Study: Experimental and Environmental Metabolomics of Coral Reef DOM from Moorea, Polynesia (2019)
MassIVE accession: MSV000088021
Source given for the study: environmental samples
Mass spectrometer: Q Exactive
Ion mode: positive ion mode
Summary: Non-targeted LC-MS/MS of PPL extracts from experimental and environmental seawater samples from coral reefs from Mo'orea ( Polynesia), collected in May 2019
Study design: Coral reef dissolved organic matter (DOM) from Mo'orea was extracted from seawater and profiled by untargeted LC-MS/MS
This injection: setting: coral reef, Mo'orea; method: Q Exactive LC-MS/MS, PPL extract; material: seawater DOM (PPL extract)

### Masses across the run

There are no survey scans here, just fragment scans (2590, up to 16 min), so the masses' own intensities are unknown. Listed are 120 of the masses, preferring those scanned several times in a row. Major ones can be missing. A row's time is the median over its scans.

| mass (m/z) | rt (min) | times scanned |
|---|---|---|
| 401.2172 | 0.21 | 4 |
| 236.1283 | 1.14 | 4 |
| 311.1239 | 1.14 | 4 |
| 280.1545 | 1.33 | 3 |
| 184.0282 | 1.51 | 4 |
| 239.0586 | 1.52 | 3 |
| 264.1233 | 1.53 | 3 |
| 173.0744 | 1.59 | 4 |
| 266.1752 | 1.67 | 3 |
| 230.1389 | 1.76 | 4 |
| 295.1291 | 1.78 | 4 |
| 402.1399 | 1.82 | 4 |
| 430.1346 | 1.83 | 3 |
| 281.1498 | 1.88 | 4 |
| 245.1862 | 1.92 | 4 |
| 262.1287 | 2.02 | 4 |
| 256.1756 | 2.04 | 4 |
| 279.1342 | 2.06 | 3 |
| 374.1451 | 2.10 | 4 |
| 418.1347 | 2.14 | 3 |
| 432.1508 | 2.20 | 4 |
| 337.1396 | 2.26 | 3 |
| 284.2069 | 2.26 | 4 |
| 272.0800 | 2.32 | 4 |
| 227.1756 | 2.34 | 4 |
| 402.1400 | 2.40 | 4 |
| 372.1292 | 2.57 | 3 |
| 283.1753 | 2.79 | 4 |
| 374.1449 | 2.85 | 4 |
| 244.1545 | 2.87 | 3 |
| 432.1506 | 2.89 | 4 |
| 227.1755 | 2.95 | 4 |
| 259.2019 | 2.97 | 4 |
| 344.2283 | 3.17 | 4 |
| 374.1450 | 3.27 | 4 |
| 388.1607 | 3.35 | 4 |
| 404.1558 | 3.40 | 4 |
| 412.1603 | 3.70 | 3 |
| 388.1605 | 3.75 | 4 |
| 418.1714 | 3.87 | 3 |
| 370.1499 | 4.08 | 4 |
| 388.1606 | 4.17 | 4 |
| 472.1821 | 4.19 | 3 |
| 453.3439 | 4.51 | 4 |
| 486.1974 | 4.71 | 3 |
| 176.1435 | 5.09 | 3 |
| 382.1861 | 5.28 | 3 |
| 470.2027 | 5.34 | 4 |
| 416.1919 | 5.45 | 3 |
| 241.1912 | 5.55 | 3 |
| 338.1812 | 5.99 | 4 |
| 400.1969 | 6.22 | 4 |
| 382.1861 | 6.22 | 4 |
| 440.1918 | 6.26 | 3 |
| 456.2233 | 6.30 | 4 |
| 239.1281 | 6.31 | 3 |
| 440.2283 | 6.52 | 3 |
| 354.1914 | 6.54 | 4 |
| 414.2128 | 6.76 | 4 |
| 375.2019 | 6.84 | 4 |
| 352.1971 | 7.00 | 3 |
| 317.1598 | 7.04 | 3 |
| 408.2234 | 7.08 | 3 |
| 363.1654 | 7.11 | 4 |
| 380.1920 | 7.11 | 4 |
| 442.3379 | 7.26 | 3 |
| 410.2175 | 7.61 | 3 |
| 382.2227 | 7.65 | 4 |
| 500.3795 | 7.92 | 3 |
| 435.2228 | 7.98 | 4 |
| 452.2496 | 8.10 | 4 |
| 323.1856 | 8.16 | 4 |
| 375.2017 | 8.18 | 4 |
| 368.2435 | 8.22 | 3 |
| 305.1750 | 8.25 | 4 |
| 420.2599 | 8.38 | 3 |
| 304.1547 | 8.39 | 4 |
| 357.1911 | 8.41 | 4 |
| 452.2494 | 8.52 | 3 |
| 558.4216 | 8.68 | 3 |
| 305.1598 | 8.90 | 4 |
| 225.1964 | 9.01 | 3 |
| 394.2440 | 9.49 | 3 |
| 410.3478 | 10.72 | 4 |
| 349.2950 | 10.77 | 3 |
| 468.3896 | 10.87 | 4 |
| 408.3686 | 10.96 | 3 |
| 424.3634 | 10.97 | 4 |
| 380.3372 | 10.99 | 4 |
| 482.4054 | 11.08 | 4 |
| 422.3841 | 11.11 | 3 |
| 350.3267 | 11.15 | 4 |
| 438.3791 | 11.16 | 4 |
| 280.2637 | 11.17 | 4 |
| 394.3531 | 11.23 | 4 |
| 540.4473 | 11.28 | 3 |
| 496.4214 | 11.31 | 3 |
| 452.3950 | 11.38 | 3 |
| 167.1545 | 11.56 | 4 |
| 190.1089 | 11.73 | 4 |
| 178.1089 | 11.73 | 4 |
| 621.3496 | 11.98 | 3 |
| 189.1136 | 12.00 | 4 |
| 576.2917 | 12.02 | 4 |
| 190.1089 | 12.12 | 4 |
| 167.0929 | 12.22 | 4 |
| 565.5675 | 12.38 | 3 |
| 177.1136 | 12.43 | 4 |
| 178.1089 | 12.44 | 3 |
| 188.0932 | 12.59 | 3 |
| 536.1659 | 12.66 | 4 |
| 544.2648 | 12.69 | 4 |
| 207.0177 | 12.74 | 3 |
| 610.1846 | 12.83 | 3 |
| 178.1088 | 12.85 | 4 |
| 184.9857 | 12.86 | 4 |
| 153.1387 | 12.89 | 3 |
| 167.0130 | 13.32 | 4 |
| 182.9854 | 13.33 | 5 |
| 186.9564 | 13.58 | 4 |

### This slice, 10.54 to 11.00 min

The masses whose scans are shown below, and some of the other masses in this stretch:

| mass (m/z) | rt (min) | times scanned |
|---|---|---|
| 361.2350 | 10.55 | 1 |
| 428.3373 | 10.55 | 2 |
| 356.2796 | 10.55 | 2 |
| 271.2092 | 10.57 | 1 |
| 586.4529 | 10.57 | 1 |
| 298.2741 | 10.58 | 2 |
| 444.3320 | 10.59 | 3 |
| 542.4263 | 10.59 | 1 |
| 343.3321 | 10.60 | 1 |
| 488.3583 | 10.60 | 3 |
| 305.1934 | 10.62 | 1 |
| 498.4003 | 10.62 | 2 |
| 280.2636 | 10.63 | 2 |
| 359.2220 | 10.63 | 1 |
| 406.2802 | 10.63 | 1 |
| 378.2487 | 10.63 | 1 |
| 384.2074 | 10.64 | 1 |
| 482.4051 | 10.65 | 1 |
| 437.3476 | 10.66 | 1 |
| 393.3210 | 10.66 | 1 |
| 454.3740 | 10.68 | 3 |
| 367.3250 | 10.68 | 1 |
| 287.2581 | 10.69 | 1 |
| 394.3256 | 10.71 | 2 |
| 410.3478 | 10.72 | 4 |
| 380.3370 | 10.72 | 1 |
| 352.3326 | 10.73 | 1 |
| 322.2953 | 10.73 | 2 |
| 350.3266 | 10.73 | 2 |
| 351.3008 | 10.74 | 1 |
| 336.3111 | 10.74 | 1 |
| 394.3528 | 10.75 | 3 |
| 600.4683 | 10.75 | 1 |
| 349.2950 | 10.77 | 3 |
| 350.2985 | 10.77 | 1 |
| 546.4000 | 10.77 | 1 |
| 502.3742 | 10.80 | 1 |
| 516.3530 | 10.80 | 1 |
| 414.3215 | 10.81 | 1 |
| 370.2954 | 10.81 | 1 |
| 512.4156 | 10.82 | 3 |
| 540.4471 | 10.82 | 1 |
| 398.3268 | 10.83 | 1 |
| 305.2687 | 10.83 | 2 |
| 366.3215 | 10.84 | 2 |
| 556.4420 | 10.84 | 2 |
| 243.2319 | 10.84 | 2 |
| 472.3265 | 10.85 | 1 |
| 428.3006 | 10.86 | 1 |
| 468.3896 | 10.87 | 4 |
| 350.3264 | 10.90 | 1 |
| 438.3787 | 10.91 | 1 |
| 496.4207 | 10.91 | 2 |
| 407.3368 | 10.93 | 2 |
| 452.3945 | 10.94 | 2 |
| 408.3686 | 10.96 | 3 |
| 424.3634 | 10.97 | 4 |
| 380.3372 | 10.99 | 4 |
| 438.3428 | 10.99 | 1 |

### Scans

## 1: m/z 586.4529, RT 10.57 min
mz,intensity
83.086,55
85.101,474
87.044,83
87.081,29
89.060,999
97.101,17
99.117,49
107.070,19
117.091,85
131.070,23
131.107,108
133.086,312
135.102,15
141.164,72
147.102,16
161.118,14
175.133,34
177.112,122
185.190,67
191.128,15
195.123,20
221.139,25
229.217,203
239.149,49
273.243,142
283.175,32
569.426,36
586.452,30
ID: Tentatively CCCCCCCCCCCOCCOCCOCCOCCOCCOCCOCCOCCOCCO or a related isomer (C29H60O10, [M+NH4]+). Likely class: Organooxygen compounds.
Assigned peaks: m/z 83.086 C6H11+ | m/z 85.101 C6H13+ | m/z 87.044 C4H7O2+ | m/z 89.060 C4H9O2+ | m/z 99.117 C7H15+ | m/z 117.091 C6H13O2+ | m/z 131.107 C7H15O2+ | m/z 133.086 C6H13O3+ | m/z 141.164 C10H21+ | m/z 177.112 C8H17O4+ | m/z 185.190 C12H25O+ | m/z 229.217 C14H29O2+ | m/z 239.149 C10H23O6+ | m/z 273.243 C16H33O3+ | m/z 586.452 C29H64NO10+ precursor

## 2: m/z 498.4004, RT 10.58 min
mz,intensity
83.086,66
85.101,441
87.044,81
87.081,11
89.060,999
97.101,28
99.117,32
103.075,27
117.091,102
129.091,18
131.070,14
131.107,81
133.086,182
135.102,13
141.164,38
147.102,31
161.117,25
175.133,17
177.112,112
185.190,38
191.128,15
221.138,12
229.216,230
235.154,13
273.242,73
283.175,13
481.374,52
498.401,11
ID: Tentatively CCCCCCCCCCCOCCOCCOCCOCCOCCOCCOCCO or a related isomer (C25H52O8, [M+NH4]+). Likely class: Organooxygen compounds.
Assigned peaks: m/z 83.086 C6H11+ | m/z 85.101 C6H13+ | m/z 87.044 C4H7O2+ | m/z 89.060 C4H9O2+ | m/z 117.091 C6H13O2+ | m/z 131.107 C7H15O2+ | m/z 133.086 C6H13O3+ | m/z 177.112 C8H17O4+ | m/z 229.216 C14H29O2+ | m/z 273.242 C16H33O3+ | m/z 481.374 C25H53O8+ | m/z 498.401 C25H56NO8+ precursor

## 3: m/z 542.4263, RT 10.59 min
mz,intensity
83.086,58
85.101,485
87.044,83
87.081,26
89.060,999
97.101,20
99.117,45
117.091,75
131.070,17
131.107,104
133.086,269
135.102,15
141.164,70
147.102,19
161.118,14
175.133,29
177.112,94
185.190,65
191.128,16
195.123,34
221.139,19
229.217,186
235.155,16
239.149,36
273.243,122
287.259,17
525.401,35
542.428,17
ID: Tentatively CCCCCCCCCCCOCCOCCOCCOCCOCCOCCOCCOCCO or a related isomer (C27H56O9, [M+NH4]+). Likely class: Organooxygen compounds.
Assigned peaks: m/z 83.086 C6H11+ | m/z 85.101 C6H13+ | m/z 87.044 C4H7O2+ | m/z 89.060 C4H9O2+ | m/z 99.117 C7H15+ | m/z 117.091 C6H13O2+ | m/z 131.107 C7H15O2+ | m/z 133.086 C6H13O3+ | m/z 141.164 C10H21+ | m/z 177.112 C8H17O4+ | m/z 185.190 C12H25O+ | m/z 229.217 C14H29O2+ | m/z 273.243 C16H33O3+ | m/z 542.428 C27H60NO9+ precursor

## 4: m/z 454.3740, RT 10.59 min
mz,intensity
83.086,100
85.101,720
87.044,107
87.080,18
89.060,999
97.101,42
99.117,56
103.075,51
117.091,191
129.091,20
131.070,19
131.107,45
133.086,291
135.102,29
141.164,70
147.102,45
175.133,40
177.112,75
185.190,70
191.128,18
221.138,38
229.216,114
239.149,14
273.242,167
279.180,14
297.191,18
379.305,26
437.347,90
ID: Tentatively CCCCCCCCCCCOCCOCCOCCOCCOCCOCCO or a related isomer (C23H48O7, [M+NH4]+). Likely class: Organooxygen compounds.
Assigned peaks: m/z 83.086 C6H11+ | m/z 85.101 C6H13+ | m/z 87.044 C4H7O2+ | m/z 89.060 C4H9O2+ | m/z 97.101 C7H13+ | m/z 99.117 C7H15+ | m/z 103.075 C5H11O2+ | m/z 117.091 C6H13O2+ | m/z 131.107 C7H15O2+ | m/z 133.086 C6H13O3+ | m/z 141.164 C10H21+ | m/z 147.102 C7H15O3+ | m/z 177.112 C8H17O4+ | m/z 185.190 C12H25O+ | m/z 229.216 C14H29O2+ | m/z 437.347 C23H49O7+

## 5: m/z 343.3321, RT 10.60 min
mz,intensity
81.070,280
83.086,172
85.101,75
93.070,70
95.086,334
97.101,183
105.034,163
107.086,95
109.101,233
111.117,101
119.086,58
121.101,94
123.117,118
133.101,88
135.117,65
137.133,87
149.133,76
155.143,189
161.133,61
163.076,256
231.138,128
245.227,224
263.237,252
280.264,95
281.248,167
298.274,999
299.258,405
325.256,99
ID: Mass differences fit C2H7N to 298.274. Low-mass fragments fit 155.143 C10H19O+, 137.133 C10H17+, 135.117 C10H15+, 133.101 C10H13+, 123.117 C9H15+, 121.101 C9H13+, 119.086 C9H11+, 111.117 C8H15+, 109.101 C8H13+, 107.086 C8H11+, 97.101 C7H13+, 95.086 C7H11+, 93.070 C7H9+, 85.101 C6H13+, 83.086 C6H11+, 81.070 C6H9+.

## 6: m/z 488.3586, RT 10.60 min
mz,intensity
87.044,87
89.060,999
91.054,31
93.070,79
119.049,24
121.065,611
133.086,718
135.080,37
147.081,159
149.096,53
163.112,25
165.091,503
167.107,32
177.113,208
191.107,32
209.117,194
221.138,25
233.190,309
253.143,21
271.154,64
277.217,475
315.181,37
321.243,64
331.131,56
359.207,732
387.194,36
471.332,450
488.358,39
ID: Likely CC(C)(C)CC(C)(C)c1ccc(OCCOCCOCCOCCOCCOCCO)cc1 (C26H46O7, [M+NH4]+). Likely class: Benzene and substituted derivatives.
Possible structures for C26H46O7 [M+NH4]+ (probability): CC(C)(C)CC(C)(C)c1ccc(OCCOCCOCCOCCOCCOCCO)cc1, p=78% | not listed, p=22%
Assigned peaks: m/z 87.044 C4H7O2+ | m/z 93.070 C7H9+ | m/z 121.065 C8H9O+ | m/z 147.081 C10H11O+ | m/z 149.096 C10H13O+ | m/z 165.091 C10H13O2+ | m/z 209.117 C12H17O3+ | m/z 233.190 C16H25O+ from *CCOc1ccc(C(C)(C)CC(C)(C)C)cc1 | m/z 271.154 C14H23O5+ | m/z 359.207 C18H31O7+ from *c1ccc(OCCOCCOCCOCCOCCOCCO)cc1 | m/z 471.332 C26H47O7+ | m/z 488.358 C26H50NO7+ precursor

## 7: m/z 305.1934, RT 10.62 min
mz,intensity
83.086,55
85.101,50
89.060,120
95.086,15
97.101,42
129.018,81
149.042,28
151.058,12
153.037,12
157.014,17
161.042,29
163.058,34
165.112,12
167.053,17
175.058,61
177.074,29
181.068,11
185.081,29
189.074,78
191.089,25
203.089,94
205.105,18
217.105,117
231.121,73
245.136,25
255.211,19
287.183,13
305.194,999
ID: Best ion formula, uncertain: C19H29OS+. This scan alone may not settle the call.
Assigned peaks: m/z 83.086 C6H11+ | m/z 85.101 C6H13+ | m/z 95.086 C7H11+ | m/z 97.101 C7H13+ | m/z 149.042 C9H9S+ | m/z 151.058 C9H11S+ | m/z 153.037 C8H9OS+ | m/z 161.042 C10H9S+ | m/z 163.058 C10H11S+ | m/z 167.053 C9H11OS+ | m/z 175.058 C11H11S+ | m/z 177.074 C11H13S+ | m/z 181.068 C10H13OS+ | m/z 189.074 C12H13S+ | m/z 191.089 C12H15S+ | m/z 203.089 C13H15S+ | m/z 205.105 C13H17S+ | m/z 217.105 C14H17S+ | m/z 231.121 C15H19S+ | m/z 245.136 C16H21S+ | m/z 255.211 C19H27+ | m/z 287.183 C19H27S+ | m/z 305.194 C19H29OS+ precursor

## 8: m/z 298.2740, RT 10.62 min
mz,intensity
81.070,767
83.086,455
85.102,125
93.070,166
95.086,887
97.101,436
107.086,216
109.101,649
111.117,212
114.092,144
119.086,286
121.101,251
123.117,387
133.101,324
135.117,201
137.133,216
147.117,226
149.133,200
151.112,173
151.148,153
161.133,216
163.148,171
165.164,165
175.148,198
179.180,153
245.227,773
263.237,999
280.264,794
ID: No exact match. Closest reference: FA 18:2 ([M+H]+ 281.2475), shifted by +17.0265 (+H3N). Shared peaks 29, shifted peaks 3. That gives C18H36NO2+. Reads as ammonia added, most simply the ammonium adduct of the same compound. The scaffold is a hypothesis.
Assigned peaks: m/z 81.070 C6H9+ | m/z 83.086 C6H11+ | m/z 85.102 C6H13+ | m/z 93.070 C7H9+ | m/z 95.086 C7H11+ | m/z 97.101 C7H13+ | m/z 107.086 C8H11+ | m/z 109.101 C8H13+ | m/z 111.117 C8H15+ | m/z 119.086 C9H11+ | m/z 121.101 C9H13+ | m/z 123.117 C9H15+ | m/z 133.101 C10H13+ | m/z 135.117 C10H15+ | m/z 137.133 C10H17+ | m/z 147.117 C11H15+ | m/z 149.133 C11H17+ | m/z 151.112 C10H15O+ | m/z 151.148 C11H19+ | m/z 161.133 C12H17+ | m/z 163.148 C12H19+ | m/z 165.164 C12H21+ | m/z 179.180 C13H23+ | m/z 245.227 C18H29+ | m/z 263.237 C18H31O+ | m/z 280.264 C18H34NO+

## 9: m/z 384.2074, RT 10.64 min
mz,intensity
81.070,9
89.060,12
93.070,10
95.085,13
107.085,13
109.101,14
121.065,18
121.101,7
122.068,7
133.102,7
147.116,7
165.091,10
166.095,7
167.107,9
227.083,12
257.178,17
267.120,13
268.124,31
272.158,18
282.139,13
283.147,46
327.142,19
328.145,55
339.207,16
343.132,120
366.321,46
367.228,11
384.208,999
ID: Best ion formula, uncertain: C18H32NaO7+. The selected precursor is its M+1 isotope peak.

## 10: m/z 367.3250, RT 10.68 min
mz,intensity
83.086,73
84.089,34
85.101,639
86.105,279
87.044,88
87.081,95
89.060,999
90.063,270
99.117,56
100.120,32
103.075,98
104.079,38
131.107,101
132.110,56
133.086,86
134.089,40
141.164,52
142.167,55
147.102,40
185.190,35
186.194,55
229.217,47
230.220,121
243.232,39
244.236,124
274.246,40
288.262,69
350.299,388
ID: Best ion formula, uncertain: C19H44NO5+. The selected precursor is its M+1 isotope peak.

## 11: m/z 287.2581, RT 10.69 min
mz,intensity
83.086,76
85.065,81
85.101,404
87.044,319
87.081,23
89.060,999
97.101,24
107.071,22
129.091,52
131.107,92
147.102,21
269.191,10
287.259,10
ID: Likely formula C17H34O3 ([M+H]+, ion C17H35O3+).
Possible structures for C17H34O3 [M+H]+ (probability): 1-[2-(2-prop-2-enoxyethoxy)ethoxy]decane, C=CCOCCOCCOCCCCCCCCCC, p=44% | not listed, p=56%
Assigned peaks: m/z 83.086 C6H11+ | m/z 85.065 C5H9O+ | m/z 85.101 C6H13+ | m/z 87.044 C4H7O2+ | m/z 129.091 C7H13O2+ | m/z 131.107 C7H15O2+ | m/z 287.259 C17H35O3+ precursor

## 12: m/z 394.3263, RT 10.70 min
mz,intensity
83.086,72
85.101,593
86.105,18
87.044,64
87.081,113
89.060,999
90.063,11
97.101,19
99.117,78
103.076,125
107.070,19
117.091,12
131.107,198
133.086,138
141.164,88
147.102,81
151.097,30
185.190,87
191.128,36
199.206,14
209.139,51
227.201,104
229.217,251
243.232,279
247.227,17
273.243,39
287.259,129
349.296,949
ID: Low-mass fragments fit 147.102 C7H15O3+, 141.164 C10H21+, 133.086 C6H13O3+, 131.107 C7H15O2+, 103.076 C5H11O2+, 99.117 C7H15+, 89.060 C4H9O2+, 87.081 C5H11O+, 87.044 C4H7O2+, 85.101 C6H13+, 83.086 C6H11+.

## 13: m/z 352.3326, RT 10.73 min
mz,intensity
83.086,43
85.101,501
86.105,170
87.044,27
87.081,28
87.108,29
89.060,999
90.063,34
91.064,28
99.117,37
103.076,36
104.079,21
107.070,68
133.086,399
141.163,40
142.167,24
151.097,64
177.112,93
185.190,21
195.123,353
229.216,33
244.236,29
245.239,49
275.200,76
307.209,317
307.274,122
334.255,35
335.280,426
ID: Mass differences fit C2H7N to 307.274. Low-mass fragments fit 151.097 C6H15O4+, 133.086 C6H13O3+, 107.070 C4H11O3+, 89.060 C4H9O2+, 85.101 C6H13+.

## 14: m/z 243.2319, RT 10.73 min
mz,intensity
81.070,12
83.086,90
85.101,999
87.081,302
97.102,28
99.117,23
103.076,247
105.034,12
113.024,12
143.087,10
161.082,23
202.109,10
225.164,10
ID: Ion formula C15H31O2+; adduct and structure open.
Assigned peaks: m/z 83.086 C6H11+ | m/z 85.101 C6H13+ | m/z 87.081 C5H11O+ | m/z 103.076 C5H11O2+

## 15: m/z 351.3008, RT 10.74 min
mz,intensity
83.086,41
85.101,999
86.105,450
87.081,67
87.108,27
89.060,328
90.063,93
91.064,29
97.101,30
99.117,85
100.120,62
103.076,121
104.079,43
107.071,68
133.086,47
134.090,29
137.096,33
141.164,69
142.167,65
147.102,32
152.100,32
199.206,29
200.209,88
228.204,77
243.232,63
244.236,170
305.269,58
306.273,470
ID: Low-mass fragments fit 141.164 C10H21+, 107.071 C4H11O3+, 103.076 C5H11O2+, 99.117 C7H15+, 89.060 C4H9O2+, 87.081 C5H11O+, 85.101 C6H13+.

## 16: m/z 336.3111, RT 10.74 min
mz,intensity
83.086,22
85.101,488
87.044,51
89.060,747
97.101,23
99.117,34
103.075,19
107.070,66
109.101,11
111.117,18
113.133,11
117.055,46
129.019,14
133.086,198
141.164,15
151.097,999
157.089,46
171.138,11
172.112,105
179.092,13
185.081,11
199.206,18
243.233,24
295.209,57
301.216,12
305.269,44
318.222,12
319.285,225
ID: Likely Triethylene Glycol Monododecyl Ether, CCCCCCCCCCCCOCCOCCOCCO or a close isomer (C18H38O4, [M+NH4]+). Likely class: Organooxygen compounds.
Assigned peaks: m/z 85.101 C6H13+ | m/z 87.044 C4H7O2+ | m/z 107.070 C4H11O3+ | m/z 117.055 C5H9O3+ | m/z 151.097 C6H15O4+ | m/z 305.269 C17H37O4+ | m/z 319.285 C18H39O4+

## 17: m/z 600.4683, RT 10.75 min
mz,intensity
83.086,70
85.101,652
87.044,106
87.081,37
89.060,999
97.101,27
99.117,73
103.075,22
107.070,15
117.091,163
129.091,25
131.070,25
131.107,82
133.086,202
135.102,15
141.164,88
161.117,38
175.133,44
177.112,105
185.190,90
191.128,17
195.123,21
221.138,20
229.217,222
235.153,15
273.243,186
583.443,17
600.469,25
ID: Likely Polidocanol, CCCCCCCCCCCCOCCOCCOCCOCCOCCOCCOCCOCCOCCO or a close isomer (C30H62O10, [M+NH4]+). Likely class: Organooxygen compounds.
Assigned peaks: m/z 83.086 C6H11+ | m/z 85.101 C6H13+ | m/z 87.044 C4H7O2+ | m/z 89.060 C4H9O2+ | m/z 99.117 C7H15+ | m/z 117.091 C6H13O2+ | m/z 131.107 C7H15O2+ | m/z 133.086 C6H13O3+ | m/z 141.164 C10H21+ | m/z 175.133 C9H19O3+ | m/z 177.112 C8H17O4+ | m/z 185.190 C12H25O+ | m/z 229.217 C14H29O2+ | m/z 273.243 C16H33O3+ | m/z 600.469 C30H66NO10+ precursor

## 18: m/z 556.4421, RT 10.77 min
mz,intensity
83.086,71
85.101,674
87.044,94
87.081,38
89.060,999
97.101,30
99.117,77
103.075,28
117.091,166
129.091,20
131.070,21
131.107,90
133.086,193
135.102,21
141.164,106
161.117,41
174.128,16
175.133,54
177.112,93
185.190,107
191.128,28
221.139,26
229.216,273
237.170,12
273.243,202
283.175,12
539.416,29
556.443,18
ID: Tentatively Octaethylene glycol monododecyl ether, CCCCCCCCCCCCOCCOCCOCCOCCOCCOCCOCCOCCO or a related isomer (C28H58O9, [M+NH4]+). Likely class: Organooxygen compounds.
Assigned peaks: m/z 83.086 C6H11+ | m/z 85.101 C6H13+ | m/z 87.044 C4H7O2+ | m/z 89.060 C4H9O2+ | m/z 99.117 C7H15+ | m/z 117.091 C6H13O2+ | m/z 131.107 C7H15O2+ | m/z 133.086 C6H13O3+ | m/z 141.164 C10H21+ | m/z 161.117 C8H17O3+ | m/z 175.133 C9H19O3+ | m/z 177.112 C8H17O4+ | m/z 185.190 C12H25O+ | m/z 229.216 C14H29O2+ | m/z 273.243 C16H33O3+ | m/z 556.443 C28H62NO9+ precursor

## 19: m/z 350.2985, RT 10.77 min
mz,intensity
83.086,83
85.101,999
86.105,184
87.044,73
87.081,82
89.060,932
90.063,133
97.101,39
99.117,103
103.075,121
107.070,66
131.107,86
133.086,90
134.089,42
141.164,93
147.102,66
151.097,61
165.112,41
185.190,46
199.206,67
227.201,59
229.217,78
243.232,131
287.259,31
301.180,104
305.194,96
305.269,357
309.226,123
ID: Likely formula C19H40O5 ([M+H]+, ion C19H41O5+). Likely class: Organooxygen compounds. The selected precursor is its M+1 isotope peak.

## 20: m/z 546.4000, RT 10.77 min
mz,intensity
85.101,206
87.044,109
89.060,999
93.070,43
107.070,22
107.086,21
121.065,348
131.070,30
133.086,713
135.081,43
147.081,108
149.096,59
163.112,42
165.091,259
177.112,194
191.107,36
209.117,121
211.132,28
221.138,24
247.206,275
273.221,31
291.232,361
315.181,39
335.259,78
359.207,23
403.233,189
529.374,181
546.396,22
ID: Tentatively CCCCCCCCCc1ccc(OCCOCCOCCOCCOCCOCCOCCO)cc1 or a related isomer (C29H52O8, [M+NH4]+). Likely class: Benzene and substituted derivatives.
Possible structures for C29H52O8 [M+NH4]+ (probability): CCCCCCCCCc1ccc(OCCOCCOCCOCCOCCOCCOCCO)cc1, p=22% | CCCCCCC(C)(C)c1ccc(OCCOCCOCCOCCOCCOCCOCCO)cc1, p=18% | not listed, p=60%
Assigned peaks: m/z 85.101 C6H13+ | m/z 87.044 C4H7O2+ | m/z 93.070 C7H9+ | m/z 121.065 C8H9O+ | m/z 135.081 C9H11O+ | m/z 147.081 C10H11O+ | m/z 149.096 C10H13O+ | m/z 163.112 C11H15O+ | m/z 165.091 C10H13O2+ | m/z 209.117 C12H17O3+ | m/z 247.206 C17H27O+ | m/z 291.232 C19H31O2+ | m/z 403.233 C20H35O8+ | m/z 529.374 C29H53O8+ | m/z 546.396 C29H56NO8+ precursor

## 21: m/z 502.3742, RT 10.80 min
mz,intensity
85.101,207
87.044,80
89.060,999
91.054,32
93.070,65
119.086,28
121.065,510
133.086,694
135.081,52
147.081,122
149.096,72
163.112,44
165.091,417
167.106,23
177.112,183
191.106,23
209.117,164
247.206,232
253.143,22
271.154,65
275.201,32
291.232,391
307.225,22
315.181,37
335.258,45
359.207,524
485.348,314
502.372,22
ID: Likely formula C27H48O7 ([M+NH4]+, ion C27H52NO7+). Likely class: Benzene and substituted derivatives.
Possible structures for C27H48O7 [M+NH4]+ (probability): CCCCCCC(C)(C)c1ccc(OCCOCCOCCOCCOCCOCCO)cc1, p=21% | CCCCCCCCCc1ccc(OCCOCCOCCOCCOCCOCCO)cc1, p=14% | not listed, p=65%
Assigned peaks: m/z 85.101 C6H13+ | m/z 87.044 C4H7O2+ | m/z 93.070 C7H9+ | m/z 121.065 C8H9O+ | m/z 135.081 C9H11O+ | m/z 147.081 C10H11O+ | m/z 149.096 C10H13O+ | m/z 163.112 C11H15O+ | m/z 165.091 C10H13O2+ | m/z 209.117 C12H17O3+ | m/z 247.206 C17H27O+ | m/z 271.154 C14H23O5+ | m/z 359.207 C18H31O7+ | m/z 485.348 C27H49O7+ | m/z 502.372 C27H52NO7+ precursor

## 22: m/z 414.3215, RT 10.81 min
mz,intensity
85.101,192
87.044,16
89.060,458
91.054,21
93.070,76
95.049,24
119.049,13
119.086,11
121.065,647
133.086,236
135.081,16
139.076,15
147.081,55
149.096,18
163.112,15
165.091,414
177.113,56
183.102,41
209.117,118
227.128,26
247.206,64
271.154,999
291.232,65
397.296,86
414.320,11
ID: Likely formula C23H40O5 ([M+NH4]+, ion C23H44NO5+).
Assigned peaks: m/z 85.101 C6H13+ | m/z 93.070 C7H9+ | m/z 121.065 C8H9O+ | m/z 147.081 C10H11O+ | m/z 165.091 C10H13O2+ | m/z 183.102 C10H15O3+ | m/z 209.117 C12H17O3+ | m/z 271.154 C14H23O5+ | m/z 397.296 C23H41O5+ | m/z 414.320 C23H44NO5+ precursor

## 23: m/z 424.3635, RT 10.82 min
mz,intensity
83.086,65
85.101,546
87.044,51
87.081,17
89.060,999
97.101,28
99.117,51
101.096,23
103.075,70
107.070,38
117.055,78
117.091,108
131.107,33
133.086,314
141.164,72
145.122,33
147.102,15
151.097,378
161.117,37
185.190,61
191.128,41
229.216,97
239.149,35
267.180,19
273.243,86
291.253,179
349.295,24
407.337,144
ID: Likely Laureth-5, CCCCCCCCCCCCOCCOCCOCCOCCOCCO or a close isomer (C22H46O6, [M+NH4]+). Likely class: Organooxygen compounds.
Assigned peaks: m/z 83.086 C6H11+ | m/z 85.101 C6H13+ | m/z 87.044 C4H7O2+ | m/z 99.117 C7H15+ | m/z 103.075 C5H11O2+ | m/z 117.055 C5H9O3+ | m/z 117.091 C6H13O2+ | m/z 141.164 C10H21+ | m/z 151.097 C6H15O4+ | m/z 185.190 C12H25O+ | m/z 191.128 C9H19O4+ | m/z 229.216 C14H29O2+ | m/z 291.253 C16H35O4+ | m/z 407.337 C22H47O6+

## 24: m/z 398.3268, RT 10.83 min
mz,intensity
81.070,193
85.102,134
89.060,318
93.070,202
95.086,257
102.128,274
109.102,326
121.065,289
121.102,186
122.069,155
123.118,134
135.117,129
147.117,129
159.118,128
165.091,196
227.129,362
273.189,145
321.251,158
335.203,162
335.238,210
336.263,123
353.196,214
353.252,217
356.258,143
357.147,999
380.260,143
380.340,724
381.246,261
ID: Best ion formula, uncertain: C23H44NO4+.
Assigned peaks: m/z 81.070 C6H9+ | m/z 85.102 C6H13+ | m/z 93.070 C7H9+ | m/z 95.086 C7H11+ | m/z 102.128 C6H16N+ | m/z 109.102 C8H13+ | m/z 121.065 C8H9O+ | m/z 121.102 C9H13+ | m/z 123.118 C9H15+ | m/z 135.117 C10H15+ | m/z 147.117 C11H15+ | m/z 159.118 C12H15+ | m/z 165.091 C10H13O2+ | m/z 227.129 C12H19O4+

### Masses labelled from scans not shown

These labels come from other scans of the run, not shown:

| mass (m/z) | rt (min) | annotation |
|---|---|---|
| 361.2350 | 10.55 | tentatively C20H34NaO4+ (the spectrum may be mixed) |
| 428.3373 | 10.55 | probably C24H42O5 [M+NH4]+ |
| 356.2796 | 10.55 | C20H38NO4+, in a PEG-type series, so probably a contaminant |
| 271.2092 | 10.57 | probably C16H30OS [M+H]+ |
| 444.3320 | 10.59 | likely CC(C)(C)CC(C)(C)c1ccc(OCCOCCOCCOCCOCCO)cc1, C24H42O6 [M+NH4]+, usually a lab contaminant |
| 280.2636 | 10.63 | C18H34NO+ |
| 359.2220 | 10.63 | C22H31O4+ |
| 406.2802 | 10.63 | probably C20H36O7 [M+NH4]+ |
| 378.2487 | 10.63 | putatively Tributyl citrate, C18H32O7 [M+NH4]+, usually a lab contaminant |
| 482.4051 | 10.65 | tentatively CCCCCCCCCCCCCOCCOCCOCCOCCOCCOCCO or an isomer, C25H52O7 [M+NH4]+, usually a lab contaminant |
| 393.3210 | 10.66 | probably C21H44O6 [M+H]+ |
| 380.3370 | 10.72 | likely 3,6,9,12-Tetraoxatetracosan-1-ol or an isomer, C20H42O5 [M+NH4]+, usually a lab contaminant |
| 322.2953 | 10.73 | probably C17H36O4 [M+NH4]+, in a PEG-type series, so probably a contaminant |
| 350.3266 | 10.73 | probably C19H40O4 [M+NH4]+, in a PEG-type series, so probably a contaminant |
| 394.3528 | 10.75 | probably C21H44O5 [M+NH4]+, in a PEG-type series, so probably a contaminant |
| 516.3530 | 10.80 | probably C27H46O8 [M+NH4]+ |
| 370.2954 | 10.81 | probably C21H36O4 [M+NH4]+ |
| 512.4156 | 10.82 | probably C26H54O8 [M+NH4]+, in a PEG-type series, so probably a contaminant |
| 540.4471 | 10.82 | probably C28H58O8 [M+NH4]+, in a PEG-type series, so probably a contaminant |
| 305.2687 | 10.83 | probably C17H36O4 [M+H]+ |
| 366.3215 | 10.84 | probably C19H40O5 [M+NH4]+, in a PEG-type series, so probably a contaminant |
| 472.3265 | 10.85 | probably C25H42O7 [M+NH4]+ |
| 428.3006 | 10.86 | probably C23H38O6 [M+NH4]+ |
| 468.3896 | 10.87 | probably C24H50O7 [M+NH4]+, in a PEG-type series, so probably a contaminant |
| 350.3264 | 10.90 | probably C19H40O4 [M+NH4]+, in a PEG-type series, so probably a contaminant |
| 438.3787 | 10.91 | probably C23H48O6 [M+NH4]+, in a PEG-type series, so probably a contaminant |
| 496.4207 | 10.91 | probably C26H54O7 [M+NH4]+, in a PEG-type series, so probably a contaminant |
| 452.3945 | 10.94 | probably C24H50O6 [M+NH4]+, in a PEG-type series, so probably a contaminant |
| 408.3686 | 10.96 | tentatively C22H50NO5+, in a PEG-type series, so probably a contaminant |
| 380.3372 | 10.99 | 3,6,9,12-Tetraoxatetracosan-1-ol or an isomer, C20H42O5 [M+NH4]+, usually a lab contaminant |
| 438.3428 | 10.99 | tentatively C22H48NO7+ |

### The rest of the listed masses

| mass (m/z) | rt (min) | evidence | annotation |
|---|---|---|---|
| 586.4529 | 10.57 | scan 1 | tentatively CCCCCCCCCCCOCCOCCOCCOCCOCCOCCOCCOCCOCCO or an isomer, C29H60O10 [M+NH4]+, usually a lab contaminant |
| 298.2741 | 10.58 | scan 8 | C18H36NO2+ |
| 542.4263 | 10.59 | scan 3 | tentatively CCCCCCCCCCCOCCOCCOCCOCCOCCOCCOCCOCCO or an isomer, C27H56O9 [M+NH4]+, usually a lab contaminant |
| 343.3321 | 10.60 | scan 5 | no label |
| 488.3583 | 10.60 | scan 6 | likely CC(C)(C)CC(C)(C)c1ccc(OCCOCCOCCOCCOCCOCCO)cc1, C26H46O7 [M+NH4]+, usually a lab contaminant |
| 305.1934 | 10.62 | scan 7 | tentatively C19H29OS+ |
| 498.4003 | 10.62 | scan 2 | tentatively CCCCCCCCCCCOCCOCCOCCOCCOCCOCCOCCO or an isomer, C25H52O8 [M+NH4]+, usually a lab contaminant |
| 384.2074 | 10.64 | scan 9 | perhaps an isotope peak of C18H32NaO7+ |
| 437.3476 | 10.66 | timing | probably [M+H]+ of the molecule that gives 454.3740 (tentatively CCCCCCCCCCCOCCOCCOCCOCCOCCOCCO or an isomer), usually a lab contaminant |
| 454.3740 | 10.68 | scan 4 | tentatively CCCCCCCCCCCOCCOCCOCCOCCOCCOCCO or an isomer, C23H48O7 [M+NH4]+, usually a lab contaminant |
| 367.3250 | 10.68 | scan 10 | perhaps an isotope peak of C19H44NO5+ |
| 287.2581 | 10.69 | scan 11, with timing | probably [M+H-H2O]+ of the molecule that gives 322.2953 (C17H36O4), in a PEG-type series, so probably a contaminant |
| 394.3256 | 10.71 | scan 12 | no label |
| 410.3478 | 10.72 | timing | probably [M+NH4]+ of the molecule that gives 393.3210 (C21H44O6) |
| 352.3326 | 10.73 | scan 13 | no label |
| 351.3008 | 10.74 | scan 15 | no label |
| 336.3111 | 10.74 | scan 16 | likely Triethylene Glycol Monododecyl Ether or an isomer, C18H38O4 [M+NH4]+, usually a lab contaminant |
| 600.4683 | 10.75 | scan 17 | likely Polidocanol or an isomer, C30H62O10 [M+NH4]+, usually a lab contaminant |
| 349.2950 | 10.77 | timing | probably [M+H]+ of the molecule that gives 366.3215 (C19H40O5), in a PEG-type series, so probably a contaminant |
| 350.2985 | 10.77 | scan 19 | perhaps an isotope peak of C19H41O5+ |
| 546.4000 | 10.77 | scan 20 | tentatively CCCCCCCCCc1ccc(OCCOCCOCCOCCOCCOCCOCCO)cc1 or an isomer, C29H52O8 [M+NH4]+, usually a lab contaminant |
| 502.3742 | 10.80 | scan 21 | probably C27H48O7 [M+NH4]+ |
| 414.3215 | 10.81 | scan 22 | probably C23H40O5 [M+NH4]+ |
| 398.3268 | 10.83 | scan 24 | tentatively C23H44NO4+ |
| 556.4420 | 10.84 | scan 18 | tentatively Octaethylene glycol monododecyl ether or an isomer, C28H58O9 [M+NH4]+, usually a lab contaminant |
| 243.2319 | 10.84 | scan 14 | C15H31O2+ |
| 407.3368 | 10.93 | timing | probably [M+H]+ of the molecule that gives 424.3634 (likely Laureth-5 or an isomer), usually a lab contaminant |
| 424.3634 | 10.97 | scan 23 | likely Laureth-5 or an isomer, C22H46O6 [M+NH4]+, usually a lab contaminant |

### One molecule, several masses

- At 10.66 min, 2 masses probably come from one molecule, C21H44O6: 393.3210 [M+H]+ and 410.3478 [M+NH4]+.
- At 10.68 min, 2 masses probably come from one molecule, tentatively CCCCCCCCCCCOCCOCCOCCOCCOCCOCCO or an isomer (C23H48O7), usually a lab contaminant: 454.3740 [M+NH4]+ and 437.3476 [M+H]+.
- At 10.73 min, 2 masses probably come from one molecule, C17H36O4, in a PEG-type series, so probably a contaminant: 322.2953 [M+NH4]+ and 287.2581 [M+H-H2O]+.
- At 10.84 min, 2 masses probably come from one molecule, C19H40O5, in a PEG-type series, so probably a contaminant: 366.3215 [M+NH4]+ and 349.2950 [M+H]+.
- At 10.97 min, 2 masses probably come from one molecule, likely Laureth-5 or an isomer (C22H46O6), usually a lab contaminant: 424.3634 [M+NH4]+ and 407.3368 [M+H]+.